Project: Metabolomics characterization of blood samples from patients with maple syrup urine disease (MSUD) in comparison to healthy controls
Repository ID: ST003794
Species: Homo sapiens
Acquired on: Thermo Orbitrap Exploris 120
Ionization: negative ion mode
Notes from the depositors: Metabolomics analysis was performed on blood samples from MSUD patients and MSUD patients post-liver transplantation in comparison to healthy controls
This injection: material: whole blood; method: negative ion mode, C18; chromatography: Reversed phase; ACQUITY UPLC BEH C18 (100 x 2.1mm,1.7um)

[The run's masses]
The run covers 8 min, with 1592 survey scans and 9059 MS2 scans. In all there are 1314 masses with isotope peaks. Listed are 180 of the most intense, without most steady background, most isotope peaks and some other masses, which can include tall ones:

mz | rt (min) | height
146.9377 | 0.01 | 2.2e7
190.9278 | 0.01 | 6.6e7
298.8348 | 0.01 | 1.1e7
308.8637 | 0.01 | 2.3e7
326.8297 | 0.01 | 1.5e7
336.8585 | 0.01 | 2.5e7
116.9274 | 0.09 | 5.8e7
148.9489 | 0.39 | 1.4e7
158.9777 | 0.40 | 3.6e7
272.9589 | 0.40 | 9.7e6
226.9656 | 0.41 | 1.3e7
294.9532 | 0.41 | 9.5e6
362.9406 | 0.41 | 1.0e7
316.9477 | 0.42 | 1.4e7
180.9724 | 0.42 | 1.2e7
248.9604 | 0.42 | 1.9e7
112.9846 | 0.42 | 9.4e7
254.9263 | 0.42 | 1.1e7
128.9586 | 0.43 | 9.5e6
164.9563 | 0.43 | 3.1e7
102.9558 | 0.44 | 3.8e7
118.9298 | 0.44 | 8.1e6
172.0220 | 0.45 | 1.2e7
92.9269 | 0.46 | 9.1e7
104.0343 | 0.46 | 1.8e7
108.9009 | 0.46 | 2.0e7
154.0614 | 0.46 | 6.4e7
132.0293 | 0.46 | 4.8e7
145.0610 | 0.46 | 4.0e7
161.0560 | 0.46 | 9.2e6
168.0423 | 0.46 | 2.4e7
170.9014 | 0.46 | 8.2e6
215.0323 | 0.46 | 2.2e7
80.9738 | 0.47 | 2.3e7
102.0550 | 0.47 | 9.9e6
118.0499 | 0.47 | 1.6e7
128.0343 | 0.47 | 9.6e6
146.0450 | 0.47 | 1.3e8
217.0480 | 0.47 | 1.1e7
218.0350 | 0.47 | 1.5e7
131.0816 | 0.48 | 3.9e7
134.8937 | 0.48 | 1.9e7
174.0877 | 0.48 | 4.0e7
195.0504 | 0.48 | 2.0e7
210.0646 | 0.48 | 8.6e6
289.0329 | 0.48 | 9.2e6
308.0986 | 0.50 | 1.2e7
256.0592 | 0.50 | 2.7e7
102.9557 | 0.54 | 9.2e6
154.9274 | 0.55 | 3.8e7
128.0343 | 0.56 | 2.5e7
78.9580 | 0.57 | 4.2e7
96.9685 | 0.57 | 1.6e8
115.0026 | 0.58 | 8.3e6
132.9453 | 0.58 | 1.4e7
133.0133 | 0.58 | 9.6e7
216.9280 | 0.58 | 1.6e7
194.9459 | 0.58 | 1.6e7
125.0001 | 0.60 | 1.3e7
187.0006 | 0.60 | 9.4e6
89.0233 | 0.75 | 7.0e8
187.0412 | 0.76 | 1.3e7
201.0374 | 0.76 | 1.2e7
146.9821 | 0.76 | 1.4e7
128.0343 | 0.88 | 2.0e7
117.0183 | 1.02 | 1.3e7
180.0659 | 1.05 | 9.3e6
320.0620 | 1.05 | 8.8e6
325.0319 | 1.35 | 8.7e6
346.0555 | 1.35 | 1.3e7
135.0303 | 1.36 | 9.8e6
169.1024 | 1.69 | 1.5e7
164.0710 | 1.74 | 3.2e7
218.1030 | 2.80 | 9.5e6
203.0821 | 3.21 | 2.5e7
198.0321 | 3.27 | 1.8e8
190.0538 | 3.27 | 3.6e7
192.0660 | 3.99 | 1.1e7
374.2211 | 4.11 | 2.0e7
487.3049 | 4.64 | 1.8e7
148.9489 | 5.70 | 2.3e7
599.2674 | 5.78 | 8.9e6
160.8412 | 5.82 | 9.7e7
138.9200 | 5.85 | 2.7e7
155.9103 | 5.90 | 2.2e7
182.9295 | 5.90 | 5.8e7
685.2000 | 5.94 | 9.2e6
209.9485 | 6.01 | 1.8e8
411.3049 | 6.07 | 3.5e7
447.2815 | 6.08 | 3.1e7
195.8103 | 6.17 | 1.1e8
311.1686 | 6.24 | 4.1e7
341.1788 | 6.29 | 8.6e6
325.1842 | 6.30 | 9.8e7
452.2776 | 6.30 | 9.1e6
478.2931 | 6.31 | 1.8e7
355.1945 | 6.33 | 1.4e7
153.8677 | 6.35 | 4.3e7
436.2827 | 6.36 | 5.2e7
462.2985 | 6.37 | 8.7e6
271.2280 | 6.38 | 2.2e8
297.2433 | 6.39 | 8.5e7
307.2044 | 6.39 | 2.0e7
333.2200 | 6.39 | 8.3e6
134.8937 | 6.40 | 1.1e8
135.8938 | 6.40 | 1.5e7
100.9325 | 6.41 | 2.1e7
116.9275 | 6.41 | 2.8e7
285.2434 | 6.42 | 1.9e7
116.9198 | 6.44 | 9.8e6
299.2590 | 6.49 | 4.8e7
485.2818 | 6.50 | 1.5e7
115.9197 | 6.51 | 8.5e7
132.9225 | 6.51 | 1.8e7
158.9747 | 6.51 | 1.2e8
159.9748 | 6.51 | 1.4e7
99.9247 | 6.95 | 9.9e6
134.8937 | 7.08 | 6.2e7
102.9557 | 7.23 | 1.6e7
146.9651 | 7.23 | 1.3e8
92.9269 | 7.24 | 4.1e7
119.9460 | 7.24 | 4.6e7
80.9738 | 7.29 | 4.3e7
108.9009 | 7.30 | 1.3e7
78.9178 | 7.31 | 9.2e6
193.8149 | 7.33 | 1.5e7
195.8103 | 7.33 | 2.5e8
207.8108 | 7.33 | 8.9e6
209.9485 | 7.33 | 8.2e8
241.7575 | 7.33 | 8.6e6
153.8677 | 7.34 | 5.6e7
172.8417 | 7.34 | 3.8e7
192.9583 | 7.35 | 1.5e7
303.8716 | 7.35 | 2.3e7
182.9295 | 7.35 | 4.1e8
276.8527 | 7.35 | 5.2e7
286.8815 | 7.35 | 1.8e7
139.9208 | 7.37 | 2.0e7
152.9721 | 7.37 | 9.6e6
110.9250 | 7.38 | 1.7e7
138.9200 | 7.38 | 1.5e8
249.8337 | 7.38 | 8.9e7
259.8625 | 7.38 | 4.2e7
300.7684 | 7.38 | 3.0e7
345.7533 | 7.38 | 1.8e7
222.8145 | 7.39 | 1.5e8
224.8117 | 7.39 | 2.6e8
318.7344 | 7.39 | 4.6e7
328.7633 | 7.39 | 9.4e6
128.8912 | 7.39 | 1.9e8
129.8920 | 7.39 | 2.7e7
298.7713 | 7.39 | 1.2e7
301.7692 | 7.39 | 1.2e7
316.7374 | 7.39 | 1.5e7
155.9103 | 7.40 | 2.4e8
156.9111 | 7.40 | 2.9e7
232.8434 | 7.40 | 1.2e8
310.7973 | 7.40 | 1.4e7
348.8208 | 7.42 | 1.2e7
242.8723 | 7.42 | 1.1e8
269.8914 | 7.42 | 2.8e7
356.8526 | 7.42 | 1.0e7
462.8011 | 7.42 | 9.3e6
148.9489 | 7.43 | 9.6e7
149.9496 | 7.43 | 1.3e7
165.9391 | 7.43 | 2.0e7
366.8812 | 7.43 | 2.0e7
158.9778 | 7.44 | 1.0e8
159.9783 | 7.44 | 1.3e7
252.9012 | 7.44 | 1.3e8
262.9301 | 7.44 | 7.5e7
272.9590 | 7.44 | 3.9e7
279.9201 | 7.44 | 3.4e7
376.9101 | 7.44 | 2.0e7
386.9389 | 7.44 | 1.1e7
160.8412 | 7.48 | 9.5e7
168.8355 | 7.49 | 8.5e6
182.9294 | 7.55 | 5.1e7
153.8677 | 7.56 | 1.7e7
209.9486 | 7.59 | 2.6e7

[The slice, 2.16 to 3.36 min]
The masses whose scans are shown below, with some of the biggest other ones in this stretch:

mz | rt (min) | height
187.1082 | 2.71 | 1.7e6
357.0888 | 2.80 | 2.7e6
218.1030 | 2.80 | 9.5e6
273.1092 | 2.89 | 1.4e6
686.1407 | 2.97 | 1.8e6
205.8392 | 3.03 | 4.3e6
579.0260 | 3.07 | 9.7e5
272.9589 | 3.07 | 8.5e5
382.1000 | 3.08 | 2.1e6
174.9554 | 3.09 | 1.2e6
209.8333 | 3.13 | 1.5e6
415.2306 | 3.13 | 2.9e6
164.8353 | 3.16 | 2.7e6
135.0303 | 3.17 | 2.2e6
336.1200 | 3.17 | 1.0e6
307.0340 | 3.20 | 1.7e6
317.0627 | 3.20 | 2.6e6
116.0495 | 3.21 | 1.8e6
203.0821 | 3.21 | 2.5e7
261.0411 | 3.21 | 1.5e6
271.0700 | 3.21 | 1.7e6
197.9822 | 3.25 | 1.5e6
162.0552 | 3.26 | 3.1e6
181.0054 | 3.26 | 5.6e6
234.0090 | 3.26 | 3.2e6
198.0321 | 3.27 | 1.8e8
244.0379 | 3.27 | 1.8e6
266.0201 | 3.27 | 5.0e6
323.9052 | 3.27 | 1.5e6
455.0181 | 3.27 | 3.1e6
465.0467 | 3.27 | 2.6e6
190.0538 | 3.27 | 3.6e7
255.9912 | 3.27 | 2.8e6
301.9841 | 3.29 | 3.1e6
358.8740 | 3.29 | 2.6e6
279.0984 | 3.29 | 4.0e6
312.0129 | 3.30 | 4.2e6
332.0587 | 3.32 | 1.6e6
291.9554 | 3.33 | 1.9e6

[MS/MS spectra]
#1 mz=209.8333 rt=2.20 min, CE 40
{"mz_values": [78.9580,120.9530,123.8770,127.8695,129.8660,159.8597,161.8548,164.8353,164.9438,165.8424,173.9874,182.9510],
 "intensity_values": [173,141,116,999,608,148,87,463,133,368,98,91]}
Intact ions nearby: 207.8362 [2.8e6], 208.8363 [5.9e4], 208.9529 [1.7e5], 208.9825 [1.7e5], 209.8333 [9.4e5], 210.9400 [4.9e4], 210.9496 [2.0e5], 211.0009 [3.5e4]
Likely inorganic or metal-containing ion. Estimated probability 0.80.

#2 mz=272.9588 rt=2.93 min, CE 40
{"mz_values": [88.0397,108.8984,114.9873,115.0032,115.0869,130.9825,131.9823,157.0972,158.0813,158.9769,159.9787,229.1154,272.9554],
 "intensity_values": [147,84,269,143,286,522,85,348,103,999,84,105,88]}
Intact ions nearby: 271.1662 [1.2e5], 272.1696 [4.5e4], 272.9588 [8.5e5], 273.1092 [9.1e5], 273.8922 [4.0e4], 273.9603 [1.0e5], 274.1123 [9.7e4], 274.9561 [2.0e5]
Likely inorganic or metal-containing ion. Estimated probability 0.80. The spectrum may be mixed.

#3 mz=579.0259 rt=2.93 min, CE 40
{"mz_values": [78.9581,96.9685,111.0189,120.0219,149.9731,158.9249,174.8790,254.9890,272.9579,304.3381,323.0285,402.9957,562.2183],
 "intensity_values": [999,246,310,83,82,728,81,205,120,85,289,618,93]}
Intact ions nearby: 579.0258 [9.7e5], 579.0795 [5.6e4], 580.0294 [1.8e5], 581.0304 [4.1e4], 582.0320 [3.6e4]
Neutral formula C15H22N2O18P2 ([M-H]-); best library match Uridine 5'-diphosphoglucuronic acid, SMILES O=C(O)C1OC(OP(=O)(O)OP(=O)(O)OCC2OC(n3ccc(=O)[nH]c3=O)C(O)C2O)C(O)C(O)C1O. Regioisomers cannot be ruled out by MS2. Compound class: Nucleosides, nucleotides, and analogues / Pyrimidine nucleotides.
Assigned peaks:
323.0285: C7H17O10P2-
254.9890: C6H8O9P-
111.0189: C4H3N2O2-
96.9685: H2O4P-
78.9581: O3P-

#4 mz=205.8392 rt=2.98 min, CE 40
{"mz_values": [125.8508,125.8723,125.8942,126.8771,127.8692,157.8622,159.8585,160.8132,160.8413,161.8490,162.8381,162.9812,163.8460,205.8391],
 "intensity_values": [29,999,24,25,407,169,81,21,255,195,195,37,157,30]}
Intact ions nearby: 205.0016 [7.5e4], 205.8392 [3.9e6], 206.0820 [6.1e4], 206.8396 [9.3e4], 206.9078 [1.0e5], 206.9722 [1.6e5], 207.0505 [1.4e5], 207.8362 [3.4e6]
Likely inorganic or metal-containing ion. Estimated probability 0.80.

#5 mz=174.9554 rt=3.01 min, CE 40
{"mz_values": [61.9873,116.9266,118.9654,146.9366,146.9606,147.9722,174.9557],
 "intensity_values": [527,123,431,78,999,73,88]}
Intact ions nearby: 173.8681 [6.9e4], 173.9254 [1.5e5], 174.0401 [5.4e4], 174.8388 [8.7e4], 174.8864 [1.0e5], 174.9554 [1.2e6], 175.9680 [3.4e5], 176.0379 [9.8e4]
Likely inorganic or metal-containing ion. Estimated probability 0.80.

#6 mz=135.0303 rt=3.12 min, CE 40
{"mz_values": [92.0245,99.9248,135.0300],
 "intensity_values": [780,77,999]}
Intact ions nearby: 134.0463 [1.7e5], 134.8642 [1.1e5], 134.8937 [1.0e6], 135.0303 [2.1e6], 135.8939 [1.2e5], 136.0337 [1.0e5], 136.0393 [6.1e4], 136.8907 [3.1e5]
Ion formula C5H3N4O-; adduct and structure open. Estimated probability 0.92.
Assigned peaks:
135.0300: C5H3N4O- precursor
92.0245: C4H2N3- (loss of HNCO)

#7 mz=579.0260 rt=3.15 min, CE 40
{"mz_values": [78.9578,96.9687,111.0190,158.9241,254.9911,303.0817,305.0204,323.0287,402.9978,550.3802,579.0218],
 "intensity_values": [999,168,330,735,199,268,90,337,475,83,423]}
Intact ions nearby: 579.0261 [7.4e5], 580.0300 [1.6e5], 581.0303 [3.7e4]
Level 2: Uridine 5'-diphosphoglucuronic acid | C15H22N2O18P2 | [M-H]- | O=C(O)C1OC(OP(=O)(O)OP(=O)(O)OCC2OC(n3ccc(=O)[nH]c3=O)C(O)C2O)C(O)C(O)C1O Stereochemistry is not determined.
Assigned peaks:
579.0218: C15H21N2O18P2- precursor
323.0287: C7H17O10P2-
305.0204: C14H10O6P-
111.0190: C4H3N2O2-
96.9687: H2O4P-
78.9578: O3P-

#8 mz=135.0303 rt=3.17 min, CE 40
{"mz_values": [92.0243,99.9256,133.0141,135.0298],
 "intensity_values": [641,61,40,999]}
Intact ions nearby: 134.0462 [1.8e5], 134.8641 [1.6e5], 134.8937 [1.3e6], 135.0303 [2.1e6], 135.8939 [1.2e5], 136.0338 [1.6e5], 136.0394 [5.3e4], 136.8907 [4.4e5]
Ion formula C5H3N4O-; adduct and structure open. Estimated probability 0.92.
Assigned peaks:
135.0298: C5H3N4O- precursor
92.0243: C4H2N3- (loss of HNCO)

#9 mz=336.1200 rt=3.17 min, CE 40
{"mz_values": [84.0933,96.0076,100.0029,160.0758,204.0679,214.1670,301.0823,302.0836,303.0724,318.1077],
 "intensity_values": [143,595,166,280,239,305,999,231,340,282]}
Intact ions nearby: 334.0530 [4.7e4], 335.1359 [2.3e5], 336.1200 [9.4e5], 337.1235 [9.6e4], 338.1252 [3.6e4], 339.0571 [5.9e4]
Losses from the precursor: H2O to 318.1077, H2O + NH3 to 301.0823.

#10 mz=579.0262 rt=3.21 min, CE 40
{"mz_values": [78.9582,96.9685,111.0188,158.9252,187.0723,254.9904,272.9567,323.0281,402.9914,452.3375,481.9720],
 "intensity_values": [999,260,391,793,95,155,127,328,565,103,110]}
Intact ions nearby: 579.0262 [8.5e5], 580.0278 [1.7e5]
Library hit: Uridine 5'-diphosphoglucuronic acid; C15H22N2O18P2; [M-H]-; O=C(O)C1OC(OP(=O)(O)OP(=O)(O)OCC2OC(n3ccc(=O)[nH]c3=O)C(O)C2O)C(O)C(O)C1O. Isomers are not excluded.
Assigned peaks:
402.9914: C9H13N2O12P2-
323.0281: C7H17O10P2-
254.9904: C6H8O9P-
111.0188: C4H3N2O2-
96.9685: H2O4P-
78.9582: O3P-

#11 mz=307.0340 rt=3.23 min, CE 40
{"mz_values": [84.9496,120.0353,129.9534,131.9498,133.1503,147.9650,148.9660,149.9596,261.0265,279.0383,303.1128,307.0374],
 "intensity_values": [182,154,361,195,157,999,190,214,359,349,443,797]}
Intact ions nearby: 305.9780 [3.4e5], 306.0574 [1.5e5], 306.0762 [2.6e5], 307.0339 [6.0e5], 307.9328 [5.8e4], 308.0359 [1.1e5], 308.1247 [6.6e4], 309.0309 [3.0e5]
Likely inorganic or metal-containing ion. Estimated probability 0.80.

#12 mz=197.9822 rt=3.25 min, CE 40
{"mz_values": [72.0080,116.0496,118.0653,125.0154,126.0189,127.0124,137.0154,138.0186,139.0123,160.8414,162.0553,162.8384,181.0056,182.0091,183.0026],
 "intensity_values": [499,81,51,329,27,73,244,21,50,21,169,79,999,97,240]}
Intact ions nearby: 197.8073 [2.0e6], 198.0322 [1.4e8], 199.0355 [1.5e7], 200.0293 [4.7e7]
Unassigned. The spectrum may be mixed.

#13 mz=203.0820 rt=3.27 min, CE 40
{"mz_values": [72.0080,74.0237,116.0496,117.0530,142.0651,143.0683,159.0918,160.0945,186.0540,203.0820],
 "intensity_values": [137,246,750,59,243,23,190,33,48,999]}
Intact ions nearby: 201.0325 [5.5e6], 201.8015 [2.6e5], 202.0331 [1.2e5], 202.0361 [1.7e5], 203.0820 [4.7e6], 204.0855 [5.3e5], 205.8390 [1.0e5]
C11H12N2O2, seen as [M-H]-. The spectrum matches Tryptophan, NC(Cc1c[nH]c2ccccc12)C(=O)O (MSI level 2). Stereochemistry is not determined.
Assigned peaks:
203.0820: C11H11N2O2- precursor
186.0540: C11H8NO2- (loss of NH3)
159.0918: C10H11N2- (loss of CO2)
142.0651: C10H8N- (loss of CH3NO2)
116.0496: C8H6N- (piece *c1c[nH]c2ccccc12)
74.0237: C2H4NO2- glycinate
72.0080: C2H2NO2-

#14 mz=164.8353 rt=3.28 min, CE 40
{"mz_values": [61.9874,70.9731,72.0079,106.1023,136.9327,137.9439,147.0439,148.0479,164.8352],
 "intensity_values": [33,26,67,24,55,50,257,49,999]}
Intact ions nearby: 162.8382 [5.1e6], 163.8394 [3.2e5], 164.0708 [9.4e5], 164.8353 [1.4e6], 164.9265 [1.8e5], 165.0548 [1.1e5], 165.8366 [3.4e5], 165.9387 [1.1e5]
Likely inorganic or metal-containing ion. This scan alone may not settle the call. Estimated probability 0.78. The spectrum may be mixed.

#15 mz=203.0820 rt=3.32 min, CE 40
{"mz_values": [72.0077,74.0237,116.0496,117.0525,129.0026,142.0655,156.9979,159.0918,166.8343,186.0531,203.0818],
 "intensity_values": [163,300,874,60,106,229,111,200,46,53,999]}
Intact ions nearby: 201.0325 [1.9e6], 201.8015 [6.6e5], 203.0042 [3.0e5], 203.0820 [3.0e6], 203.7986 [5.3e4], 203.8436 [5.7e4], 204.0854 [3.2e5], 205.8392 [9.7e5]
Putatively Tryptophan (C11H12N2O2, [M-H]-): NC(Cc1c[nH]c2ccccc12)C(=O)O Regioisomers cannot be ruled out by MS2. Compound class: Indoles and derivatives.
Assigned peaks:
203.0818: C11H11N2O2- precursor
159.0918: C10H11N2- (loss of CO2)
142.0655: C10H8N- (loss of CH3NO2)
116.0496: C8H6N- (piece *c1c[nH]c2ccccc12)
74.0237: C2H4NO2- glycinate
72.0077: C2H2NO2-

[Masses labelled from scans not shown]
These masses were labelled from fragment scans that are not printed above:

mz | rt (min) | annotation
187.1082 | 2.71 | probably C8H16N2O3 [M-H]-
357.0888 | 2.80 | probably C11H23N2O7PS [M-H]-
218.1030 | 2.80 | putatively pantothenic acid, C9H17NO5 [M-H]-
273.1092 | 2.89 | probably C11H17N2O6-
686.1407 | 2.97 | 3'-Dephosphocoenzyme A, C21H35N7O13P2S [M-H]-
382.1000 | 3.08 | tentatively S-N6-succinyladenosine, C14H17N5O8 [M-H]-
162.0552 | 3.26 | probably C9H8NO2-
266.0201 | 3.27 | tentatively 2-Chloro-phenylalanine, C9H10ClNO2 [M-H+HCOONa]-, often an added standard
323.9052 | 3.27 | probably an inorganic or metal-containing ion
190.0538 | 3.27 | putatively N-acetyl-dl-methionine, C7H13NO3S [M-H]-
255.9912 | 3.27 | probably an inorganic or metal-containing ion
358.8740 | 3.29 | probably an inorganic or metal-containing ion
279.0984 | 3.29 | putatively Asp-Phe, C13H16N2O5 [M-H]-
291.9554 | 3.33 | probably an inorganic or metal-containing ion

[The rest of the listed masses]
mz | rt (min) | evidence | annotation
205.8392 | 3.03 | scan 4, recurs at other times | probably an inorganic or metal-containing ion (perhaps background, or a peak's tail)
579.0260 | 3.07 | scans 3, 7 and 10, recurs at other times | putatively Uridine 5'-diphosphoglucuronic acid or an isomer, C15H22N2O18P2 [M-H]- (perhaps background, or a peak's tail)
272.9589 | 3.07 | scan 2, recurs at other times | probably an inorganic or metal-containing ion (perhaps background, or a peak's tail)
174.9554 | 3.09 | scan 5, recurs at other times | probably an inorganic or metal-containing ion (perhaps background, or a peak's tail)
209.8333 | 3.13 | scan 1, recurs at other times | probably an inorganic or metal-containing ion (perhaps background, or a peak's tail)
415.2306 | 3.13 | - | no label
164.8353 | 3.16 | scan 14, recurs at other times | probably an inorganic or metal-containing ion (perhaps background, or a peak's tail)
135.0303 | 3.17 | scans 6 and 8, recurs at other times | C5H3N4O- (perhaps background, or a peak's tail)
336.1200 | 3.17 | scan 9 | no label
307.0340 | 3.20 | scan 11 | probably an inorganic or metal-containing ion
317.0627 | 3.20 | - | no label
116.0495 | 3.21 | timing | probably an in-source fragment of the molecule that gives 203.0821 (putatively Tryptophan)
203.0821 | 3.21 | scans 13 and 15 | putatively Tryptophan, C11H12N2O2 [M-H]-
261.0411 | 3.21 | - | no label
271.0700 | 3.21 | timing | probably [M-H+HCOONa]- of the molecule that gives 203.0821 (putatively Tryptophan)
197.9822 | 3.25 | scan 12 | no label
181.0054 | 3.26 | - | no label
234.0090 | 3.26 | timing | probably [M+Cl]- of the molecule that gives 266.0201 (tentatively 2-Chloro-phenylalanine), often an added standard
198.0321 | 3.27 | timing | probably [M-H]- of the molecule that gives 266.0201 (tentatively 2-Chloro-phenylalanine), often an added standard
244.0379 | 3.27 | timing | probably [M+HCOO]- of the molecule that gives 266.0201 (tentatively 2-Chloro-phenylalanine), often an added standard
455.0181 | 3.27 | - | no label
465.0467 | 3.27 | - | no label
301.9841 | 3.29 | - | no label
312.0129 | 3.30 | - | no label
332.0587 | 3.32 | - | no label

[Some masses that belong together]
- At 3.21 min, 3 masses probably come from one molecule, putatively Tryptophan (C11H12N2O2): 203.0821 [M-H]-, 271.0700 [M-H+HCOONa]- and 116.0495 fragment.
- At 3.27 min, 4 masses probably come from one molecule, tentatively 2-Chloro-phenylalanine (C9H10ClNO2), often an added standard: 266.0201 [M-H+HCOONa]-, 198.0321 [M-H]-, 244.0379 [M+HCOO]- and 234.0090 [M+Cl]-.